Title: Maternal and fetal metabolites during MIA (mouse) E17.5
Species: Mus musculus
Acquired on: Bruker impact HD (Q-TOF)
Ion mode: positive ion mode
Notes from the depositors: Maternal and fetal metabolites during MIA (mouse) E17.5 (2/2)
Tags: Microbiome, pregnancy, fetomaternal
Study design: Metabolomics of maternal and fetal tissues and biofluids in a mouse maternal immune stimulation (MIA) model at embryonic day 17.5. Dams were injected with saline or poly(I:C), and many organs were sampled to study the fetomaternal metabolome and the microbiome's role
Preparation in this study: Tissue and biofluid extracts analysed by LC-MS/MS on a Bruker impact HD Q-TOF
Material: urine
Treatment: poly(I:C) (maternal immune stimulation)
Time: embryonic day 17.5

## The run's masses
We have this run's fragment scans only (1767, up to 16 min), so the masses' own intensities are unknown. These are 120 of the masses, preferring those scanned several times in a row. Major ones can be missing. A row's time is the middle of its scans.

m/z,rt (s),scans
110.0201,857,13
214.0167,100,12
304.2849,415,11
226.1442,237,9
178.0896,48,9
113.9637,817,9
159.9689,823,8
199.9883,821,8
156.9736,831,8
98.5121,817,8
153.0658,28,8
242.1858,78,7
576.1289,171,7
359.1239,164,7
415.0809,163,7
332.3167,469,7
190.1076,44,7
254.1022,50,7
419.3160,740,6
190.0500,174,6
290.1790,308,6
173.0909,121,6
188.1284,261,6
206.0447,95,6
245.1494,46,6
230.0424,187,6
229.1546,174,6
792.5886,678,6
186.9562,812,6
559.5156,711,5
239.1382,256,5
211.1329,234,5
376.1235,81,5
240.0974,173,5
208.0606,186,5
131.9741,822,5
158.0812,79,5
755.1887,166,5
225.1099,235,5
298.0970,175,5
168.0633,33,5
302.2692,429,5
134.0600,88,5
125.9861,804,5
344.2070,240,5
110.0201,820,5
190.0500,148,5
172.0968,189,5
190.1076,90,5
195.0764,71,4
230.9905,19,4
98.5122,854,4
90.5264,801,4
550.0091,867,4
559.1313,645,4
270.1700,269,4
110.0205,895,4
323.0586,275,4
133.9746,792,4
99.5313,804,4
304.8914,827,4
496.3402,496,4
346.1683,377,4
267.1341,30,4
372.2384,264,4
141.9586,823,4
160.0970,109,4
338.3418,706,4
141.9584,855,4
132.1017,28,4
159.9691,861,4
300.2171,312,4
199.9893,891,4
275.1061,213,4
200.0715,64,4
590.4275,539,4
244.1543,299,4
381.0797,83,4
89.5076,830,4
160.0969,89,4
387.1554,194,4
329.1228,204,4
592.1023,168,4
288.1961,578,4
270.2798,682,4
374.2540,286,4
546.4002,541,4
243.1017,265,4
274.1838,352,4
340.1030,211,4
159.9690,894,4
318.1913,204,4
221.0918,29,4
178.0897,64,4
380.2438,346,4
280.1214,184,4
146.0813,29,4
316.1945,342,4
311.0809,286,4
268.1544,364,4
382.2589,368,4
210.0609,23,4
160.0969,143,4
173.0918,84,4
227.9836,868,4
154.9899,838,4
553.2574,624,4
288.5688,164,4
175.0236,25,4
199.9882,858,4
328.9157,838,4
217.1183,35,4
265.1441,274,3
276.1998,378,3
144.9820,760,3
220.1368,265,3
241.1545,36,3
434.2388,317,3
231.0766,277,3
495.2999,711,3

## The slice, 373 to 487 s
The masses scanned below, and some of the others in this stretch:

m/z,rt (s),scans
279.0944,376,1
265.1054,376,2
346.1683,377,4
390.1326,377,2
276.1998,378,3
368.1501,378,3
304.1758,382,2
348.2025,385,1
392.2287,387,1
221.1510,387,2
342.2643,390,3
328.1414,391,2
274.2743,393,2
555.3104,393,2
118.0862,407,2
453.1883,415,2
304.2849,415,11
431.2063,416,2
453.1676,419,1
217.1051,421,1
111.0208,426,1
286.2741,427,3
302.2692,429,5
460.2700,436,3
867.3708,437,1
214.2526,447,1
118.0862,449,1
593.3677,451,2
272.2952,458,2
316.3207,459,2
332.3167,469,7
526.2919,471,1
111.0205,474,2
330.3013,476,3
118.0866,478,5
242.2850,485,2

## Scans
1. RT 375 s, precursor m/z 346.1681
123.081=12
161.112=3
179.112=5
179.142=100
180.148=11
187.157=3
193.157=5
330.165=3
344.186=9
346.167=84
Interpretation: Tentative composition C16H28NO5S+. A better scan would help confirm this. Confidence 0.81.
Peak formulas, by exact mass:
- 346.167 C16H28NO5S+ (precursor)
- 193.157 C13H21O+
- 179.142 C12H19O+
- 123.081 C8H11O+

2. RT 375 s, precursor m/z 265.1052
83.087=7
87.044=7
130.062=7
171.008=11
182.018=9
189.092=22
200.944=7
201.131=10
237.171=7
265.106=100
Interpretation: Small ions: 87.044 C4H7O2+, 83.087 C6H11+.

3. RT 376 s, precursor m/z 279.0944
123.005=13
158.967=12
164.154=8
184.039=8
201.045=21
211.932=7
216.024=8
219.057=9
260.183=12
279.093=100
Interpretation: Tentative composition C18H16OP+. A better scan would help confirm this.

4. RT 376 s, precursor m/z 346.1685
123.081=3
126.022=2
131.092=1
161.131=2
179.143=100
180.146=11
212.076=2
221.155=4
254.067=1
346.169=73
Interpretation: Ion formula C16H28NO5S+; adduct and structure open. Confidence 0.92.
Peak formulas, by exact mass:
- 346.169 C16H28NO5S+ (precursor)
- 179.143 C12H19O+

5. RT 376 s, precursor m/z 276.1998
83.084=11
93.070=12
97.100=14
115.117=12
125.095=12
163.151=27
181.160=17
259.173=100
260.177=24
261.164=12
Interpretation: Candidate ion formulas, none certain: C14H30NO2S+ 0.52. The first would be C14H29NO2S as [M+H]+. Under C14H30NO2S+: peaks explained: 259.173 C14H27O2S+, 181.160 C12H21O+, 125.095 C8H13O+, 97.100 C7H13+, 93.070 C7H9+. Mass differences fit NH3 to 259.173.

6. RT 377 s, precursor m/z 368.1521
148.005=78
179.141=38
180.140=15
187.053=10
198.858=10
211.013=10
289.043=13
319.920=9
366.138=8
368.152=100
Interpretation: Likely formula C16H27NO5S ([M+Na]+, ion C16H27NNaO5S+). This ion alone may not settle the call. Confidence 0.86.
Peak formulas, by exact mass:
- 368.152 C16H27NNaO5S+ (precursor)
- 179.141 C10H20NaO+
- 148.005 C2H7NNaO3S+

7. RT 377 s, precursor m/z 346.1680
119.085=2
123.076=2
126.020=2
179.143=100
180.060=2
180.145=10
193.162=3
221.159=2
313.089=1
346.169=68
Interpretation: Comes out with scan 6, and the two masses fit one molecule, C16H27NO5S, as [M+Na]+ there and [M+H]+ here. So this ion is probably C16H28NO5S+.
Peak formulas, by exact mass:
- 346.169 C16H28NO5S+ (precursor)
- 179.143 C12H19O+

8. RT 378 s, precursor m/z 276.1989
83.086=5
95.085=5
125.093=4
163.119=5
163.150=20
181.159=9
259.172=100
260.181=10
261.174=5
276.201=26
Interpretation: Candidate ion formulas, none certain: C14H30NO2S+ 0.37. Mass differences fit NH3 to 259.172. Small ions: 83.086 C6H11+.

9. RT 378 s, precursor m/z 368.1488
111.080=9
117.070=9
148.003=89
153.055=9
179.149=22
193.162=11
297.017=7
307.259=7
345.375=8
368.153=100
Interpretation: Likely formula C16H27NO5S ([M+Na]+, ion C16H27NNaO5S+). This ion alone may not settle the call. Confidence 0.86.
Peak formulas, by exact mass:
- 368.153 C16H27NNaO5S+ (precursor)
- 153.055 C8H9O3+
- 117.070 C9H9+
- 111.080 C7H11O+

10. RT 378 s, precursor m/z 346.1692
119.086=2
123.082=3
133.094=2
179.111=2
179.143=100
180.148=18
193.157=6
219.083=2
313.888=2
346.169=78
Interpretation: Elutes with scan 6, and the two masses fit one molecule, C16H27NO5S, as [M+Na]+ there and [M+H]+ here. That would make the ion C16H28NO5S+.
Peak formulas, by exact mass:
- 346.169 C16H28NO5S+ (precursor)
- 193.157 C13H21O+
- 179.143 C12H19O+

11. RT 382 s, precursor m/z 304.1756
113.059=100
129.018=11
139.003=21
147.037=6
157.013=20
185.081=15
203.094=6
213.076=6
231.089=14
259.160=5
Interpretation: Tentative composition C14H26NO6+. Confidence 0.86.
Peak formulas, by exact mass:
- 185.081 C9H13O4+
- 157.013 C6H5O5+
- 129.018 C5H5O4+
- 113.059 C6H9O2+

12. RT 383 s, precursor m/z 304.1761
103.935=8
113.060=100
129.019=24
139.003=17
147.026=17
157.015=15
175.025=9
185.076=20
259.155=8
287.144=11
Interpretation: Tentatively C=C(C)C(=O)OCCOCCOCCOC(=O)C(=C)C (C14H22O6, [M+NH4]+). A better scan would help confirm this. Confidence 0.60.
Peak formulas, by exact mass:
- 259.155 C13H23O5+
- 129.019 C5H5O4+
- 113.060 C6H9O2+
Structure candidates for C14H22O6 [M+NH4]+, most likely first:
- C=C(C)C(=O)OCCOCCOCCOC(=O)C(=C)C: 0.60
- not listed: 0.40

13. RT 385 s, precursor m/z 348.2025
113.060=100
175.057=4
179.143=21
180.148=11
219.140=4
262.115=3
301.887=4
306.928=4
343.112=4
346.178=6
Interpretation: Tentative composition C16H30NO7+. Confidence 0.57.
Peak formulas, by exact mass:
- 179.143 C12H19O+
- 113.060 C6H9O2+
Structure candidates for C16H26O7 [M+NH4]+, most likely first:
- Tetraethylene glycol dimethacrylate, C=C(C)C(=O)OCCOCCOCCOCCOC(=O)C(=C)C: 0.48
- not listed: 0.52

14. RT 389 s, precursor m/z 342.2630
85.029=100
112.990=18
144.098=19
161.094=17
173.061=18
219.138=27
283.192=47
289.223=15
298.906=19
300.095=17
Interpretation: Candidate ion formulas, none certain: C19H36NO4+ 0.20. Small ions: 85.029 C4H5O2+.

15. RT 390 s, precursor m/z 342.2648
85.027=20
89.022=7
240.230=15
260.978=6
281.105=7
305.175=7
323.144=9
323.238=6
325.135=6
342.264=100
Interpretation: Ion formula C19H36NO4+; adduct and structure open. A better scan would help confirm this.

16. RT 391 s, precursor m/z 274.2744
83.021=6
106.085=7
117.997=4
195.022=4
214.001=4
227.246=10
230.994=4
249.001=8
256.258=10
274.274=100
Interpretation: Ion formula C16H36NO2+; adduct and structure open. A better scan would help confirm this.

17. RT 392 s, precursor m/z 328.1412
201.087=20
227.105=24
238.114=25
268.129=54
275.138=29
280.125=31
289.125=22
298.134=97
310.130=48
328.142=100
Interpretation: Mass differences fit H2O to 310.130.

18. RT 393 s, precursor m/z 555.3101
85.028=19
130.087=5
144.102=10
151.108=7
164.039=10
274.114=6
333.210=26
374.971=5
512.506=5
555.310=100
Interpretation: Tentative composition C27H49NaO8P+. A better scan would help confirm this.

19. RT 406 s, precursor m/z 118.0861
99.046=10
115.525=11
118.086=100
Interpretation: Tentative composition C5H12NO2+. A better scan would help confirm this.

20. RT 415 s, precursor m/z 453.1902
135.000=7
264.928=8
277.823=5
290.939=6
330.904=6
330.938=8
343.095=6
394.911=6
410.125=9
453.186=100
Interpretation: Tentative composition C24H30NaO7+. This ion alone may not settle the call.

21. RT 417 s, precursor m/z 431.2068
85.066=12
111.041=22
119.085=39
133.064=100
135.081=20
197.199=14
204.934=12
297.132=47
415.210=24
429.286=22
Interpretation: Ion formula C24H31O7+; adduct and structure open. Confidence 0.92.
Peak formulas, by exact mass:
- 297.132 C15H21O6+
- 135.081 C9H11O+
- 133.064 C9H9O+
- 119.085 C9H11+
- 85.066 C5H9O+

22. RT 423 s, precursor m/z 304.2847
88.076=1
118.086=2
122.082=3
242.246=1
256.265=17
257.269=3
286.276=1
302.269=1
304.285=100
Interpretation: [M+H]+ of C17H37NO3; a weak lead is N,N-bis(2-hydroxyethyl)tridecan-1-amine oxide, CCCCCCCCCCCCC[N+]([O-])(CCO)CCO or something close to it. Confidence 0.52. Likely class: Organonitrogen compounds.
Peak formulas, by exact mass:
- 304.285 C17H38NO3+ (precursor)
- 286.276 C17H36NO2+
- 256.265 C16H34NO+
- 122.082 C4H12NO3+
- 118.086 C5H12NO2+
Structure candidates for C17H37NO3 [M+H]+, most likely first:
- N,N-bis(2-hydroxyethyl)tridecan-1-amine oxide, CCCCCCCCCCCCC[N+]([O-])(CCO)CCO: 0.40
- not listed: 0.60

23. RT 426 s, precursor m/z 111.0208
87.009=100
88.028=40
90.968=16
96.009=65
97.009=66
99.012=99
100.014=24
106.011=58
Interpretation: Small ions: 96.009 C4H2NO2+.

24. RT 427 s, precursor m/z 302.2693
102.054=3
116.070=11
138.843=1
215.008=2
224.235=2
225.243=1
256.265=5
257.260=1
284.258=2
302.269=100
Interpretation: Likely formula C17H35NO3 ([M+H]+, ion C17H36NO3+). Confidence 0.81.
Peak formulas, by exact mass:
- 302.269 C17H36NO3+ (precursor)
- 284.258 C17H34NO2+
- 256.265 C16H34NO+
- 116.070 C5H10NO2+
- 102.054 C4H8NO2+

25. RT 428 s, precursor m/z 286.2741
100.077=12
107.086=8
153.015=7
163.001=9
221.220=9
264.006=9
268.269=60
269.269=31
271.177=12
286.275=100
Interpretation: Tentative composition C17H36NO2+.

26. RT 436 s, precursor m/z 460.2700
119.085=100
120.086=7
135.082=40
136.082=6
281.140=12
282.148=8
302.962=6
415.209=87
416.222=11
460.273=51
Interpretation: Tentative composition C26H38NO6+. Confidence 0.59.
Peak formulas, by exact mass:
- 460.273 C26H38NO6+ (precursor)
- 415.209 C24H31O6+
- 282.148 C18H20NO2+
- 281.140 C15H21O5+
- 135.082 C9H11O+
- 119.085 C9H11+

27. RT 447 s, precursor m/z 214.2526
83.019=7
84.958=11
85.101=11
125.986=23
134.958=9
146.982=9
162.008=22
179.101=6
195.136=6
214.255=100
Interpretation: Tentative composition C14H32N+.

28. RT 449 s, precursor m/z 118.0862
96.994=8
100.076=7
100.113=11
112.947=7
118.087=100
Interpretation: Ion formula C5H12NO2+; adduct and structure open.

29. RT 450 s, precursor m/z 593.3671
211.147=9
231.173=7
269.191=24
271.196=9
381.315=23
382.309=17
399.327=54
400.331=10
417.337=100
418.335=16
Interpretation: Tentative composition C33H53O9+. A better scan would help confirm this. Confidence 0.76.
Peak formulas, by exact mass:
- 417.337 C27H45O3+
- 399.327 C27H43O2+
- 381.315 C27H41O+
- 269.191 C19H25O+
- 231.173 C16H23O+
- 211.147 C16H19+

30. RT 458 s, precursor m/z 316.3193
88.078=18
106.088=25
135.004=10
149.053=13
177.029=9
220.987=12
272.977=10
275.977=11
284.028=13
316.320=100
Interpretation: Tentative composition C19H42NO2+. A better scan would help confirm this.

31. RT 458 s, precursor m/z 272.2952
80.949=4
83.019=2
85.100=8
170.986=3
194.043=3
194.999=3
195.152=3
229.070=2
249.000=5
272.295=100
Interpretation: Tentative composition C17H38NO+.

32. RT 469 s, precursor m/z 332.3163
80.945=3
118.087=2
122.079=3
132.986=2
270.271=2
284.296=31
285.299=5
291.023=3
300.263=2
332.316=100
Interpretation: Tentative composition C19H42NO3+. Confidence 0.80.
Peak formulas, by exact mass:
- 332.316 C19H42NO3+ (precursor)
- 284.296 C18H38NO+
- 118.087 C5H12NO2+

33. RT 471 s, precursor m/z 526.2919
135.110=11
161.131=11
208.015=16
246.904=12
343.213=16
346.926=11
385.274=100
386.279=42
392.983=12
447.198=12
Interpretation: LPE 22:6, C27H44NO7P, [M+H]+; lysophosphatidylethanolamine by its class-specific fragments.
Peak formulas, by exact mass:
- 385.274 C25H37O3+
- 208.015 C9H7NO3P+
- 161.131 C12H17+

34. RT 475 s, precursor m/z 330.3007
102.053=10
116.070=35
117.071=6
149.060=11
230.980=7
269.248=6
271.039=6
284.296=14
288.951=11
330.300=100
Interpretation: Tentative composition C19H40NO3+.

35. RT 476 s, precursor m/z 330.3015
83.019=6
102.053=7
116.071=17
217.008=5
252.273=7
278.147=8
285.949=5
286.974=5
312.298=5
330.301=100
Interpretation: Tentative composition C19H40NO3+. A better scan would help confirm this.

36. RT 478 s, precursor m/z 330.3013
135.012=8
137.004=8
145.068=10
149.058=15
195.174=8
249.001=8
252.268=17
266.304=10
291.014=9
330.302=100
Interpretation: Tentative composition C19H40NO3+.

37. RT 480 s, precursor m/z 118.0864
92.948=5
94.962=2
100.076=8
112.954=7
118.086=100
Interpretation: Ion formula C5H12NO2+; adduct and structure open.

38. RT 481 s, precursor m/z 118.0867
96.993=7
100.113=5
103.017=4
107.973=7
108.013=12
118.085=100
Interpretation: Ion formula C5H12NO2+; adduct and structure open. A better scan would help confirm this.

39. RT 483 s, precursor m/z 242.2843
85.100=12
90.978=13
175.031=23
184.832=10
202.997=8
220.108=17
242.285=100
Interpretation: Ion formula C16H36N+; adduct and structure open.

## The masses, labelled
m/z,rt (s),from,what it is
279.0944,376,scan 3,tentatively C18H16OP+
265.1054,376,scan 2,unassigned
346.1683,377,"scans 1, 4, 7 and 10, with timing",probably [M+H]+ of the molecule that gives 368.1501 (C16H27NO5S)
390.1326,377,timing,probably [M+2Na-H]+ of the molecule that gives 368.1501 (C16H27NO5S)
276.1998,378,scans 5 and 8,unassigned
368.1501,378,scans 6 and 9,probably C16H27NO5S [M+Na]+
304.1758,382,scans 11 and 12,"tentatively C=C(C)C(=O)OCCOCCOCCOC(=O)C(=C)C, C14H22O6 [M+NH4]+, usually a lab contaminant"
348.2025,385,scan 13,tentatively C16H30NO7+
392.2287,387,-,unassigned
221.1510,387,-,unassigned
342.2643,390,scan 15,probably C19H36NO4+
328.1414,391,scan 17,unassigned
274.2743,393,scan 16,probably C16H36NO2+
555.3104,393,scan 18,tentatively C27H49NaO8P+
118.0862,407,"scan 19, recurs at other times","tentatively C5H12NO2+ (perhaps background, or a peak's tail)"
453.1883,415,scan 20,tentatively C24H30NaO7+
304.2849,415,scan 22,"tentatively N,N-bis(2-hydroxyethyl)tridecan-1-amine oxide or an isomer, C17H37NO3 [M+H]+, usually a lab contaminant"
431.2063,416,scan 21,C24H31O7+
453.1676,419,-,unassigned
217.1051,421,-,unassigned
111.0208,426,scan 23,unassigned
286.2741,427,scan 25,tentatively C17H36NO2+
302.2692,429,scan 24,probably C17H35NO3 [M+H]+
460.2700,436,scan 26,tentatively C26H38NO6+
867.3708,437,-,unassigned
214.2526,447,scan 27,tentatively C14H32N+
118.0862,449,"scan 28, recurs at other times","probably C5H12NO2+ (perhaps background, or a peak's tail)"
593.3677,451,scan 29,tentatively C33H53O9+
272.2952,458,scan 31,tentatively C17H38NO+
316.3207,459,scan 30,tentatively C19H42NO2+
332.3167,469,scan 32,tentatively C19H42NO3+
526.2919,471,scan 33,"LPE 22:6, C27H44NO7P [M+H]+"
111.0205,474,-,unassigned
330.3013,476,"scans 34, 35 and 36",tentatively C19H40NO3+
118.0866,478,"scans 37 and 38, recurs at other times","probably C5H12NO2+ (perhaps background, or a peak's tail)"
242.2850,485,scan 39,probably C16H36N+

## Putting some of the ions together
- At 378 s, 3 masses probably come from one molecule, C16H27NO5S: 368.1501 [M+Na]+, 346.1683 [M+H]+ and 390.1326 [M+2Na-H]+.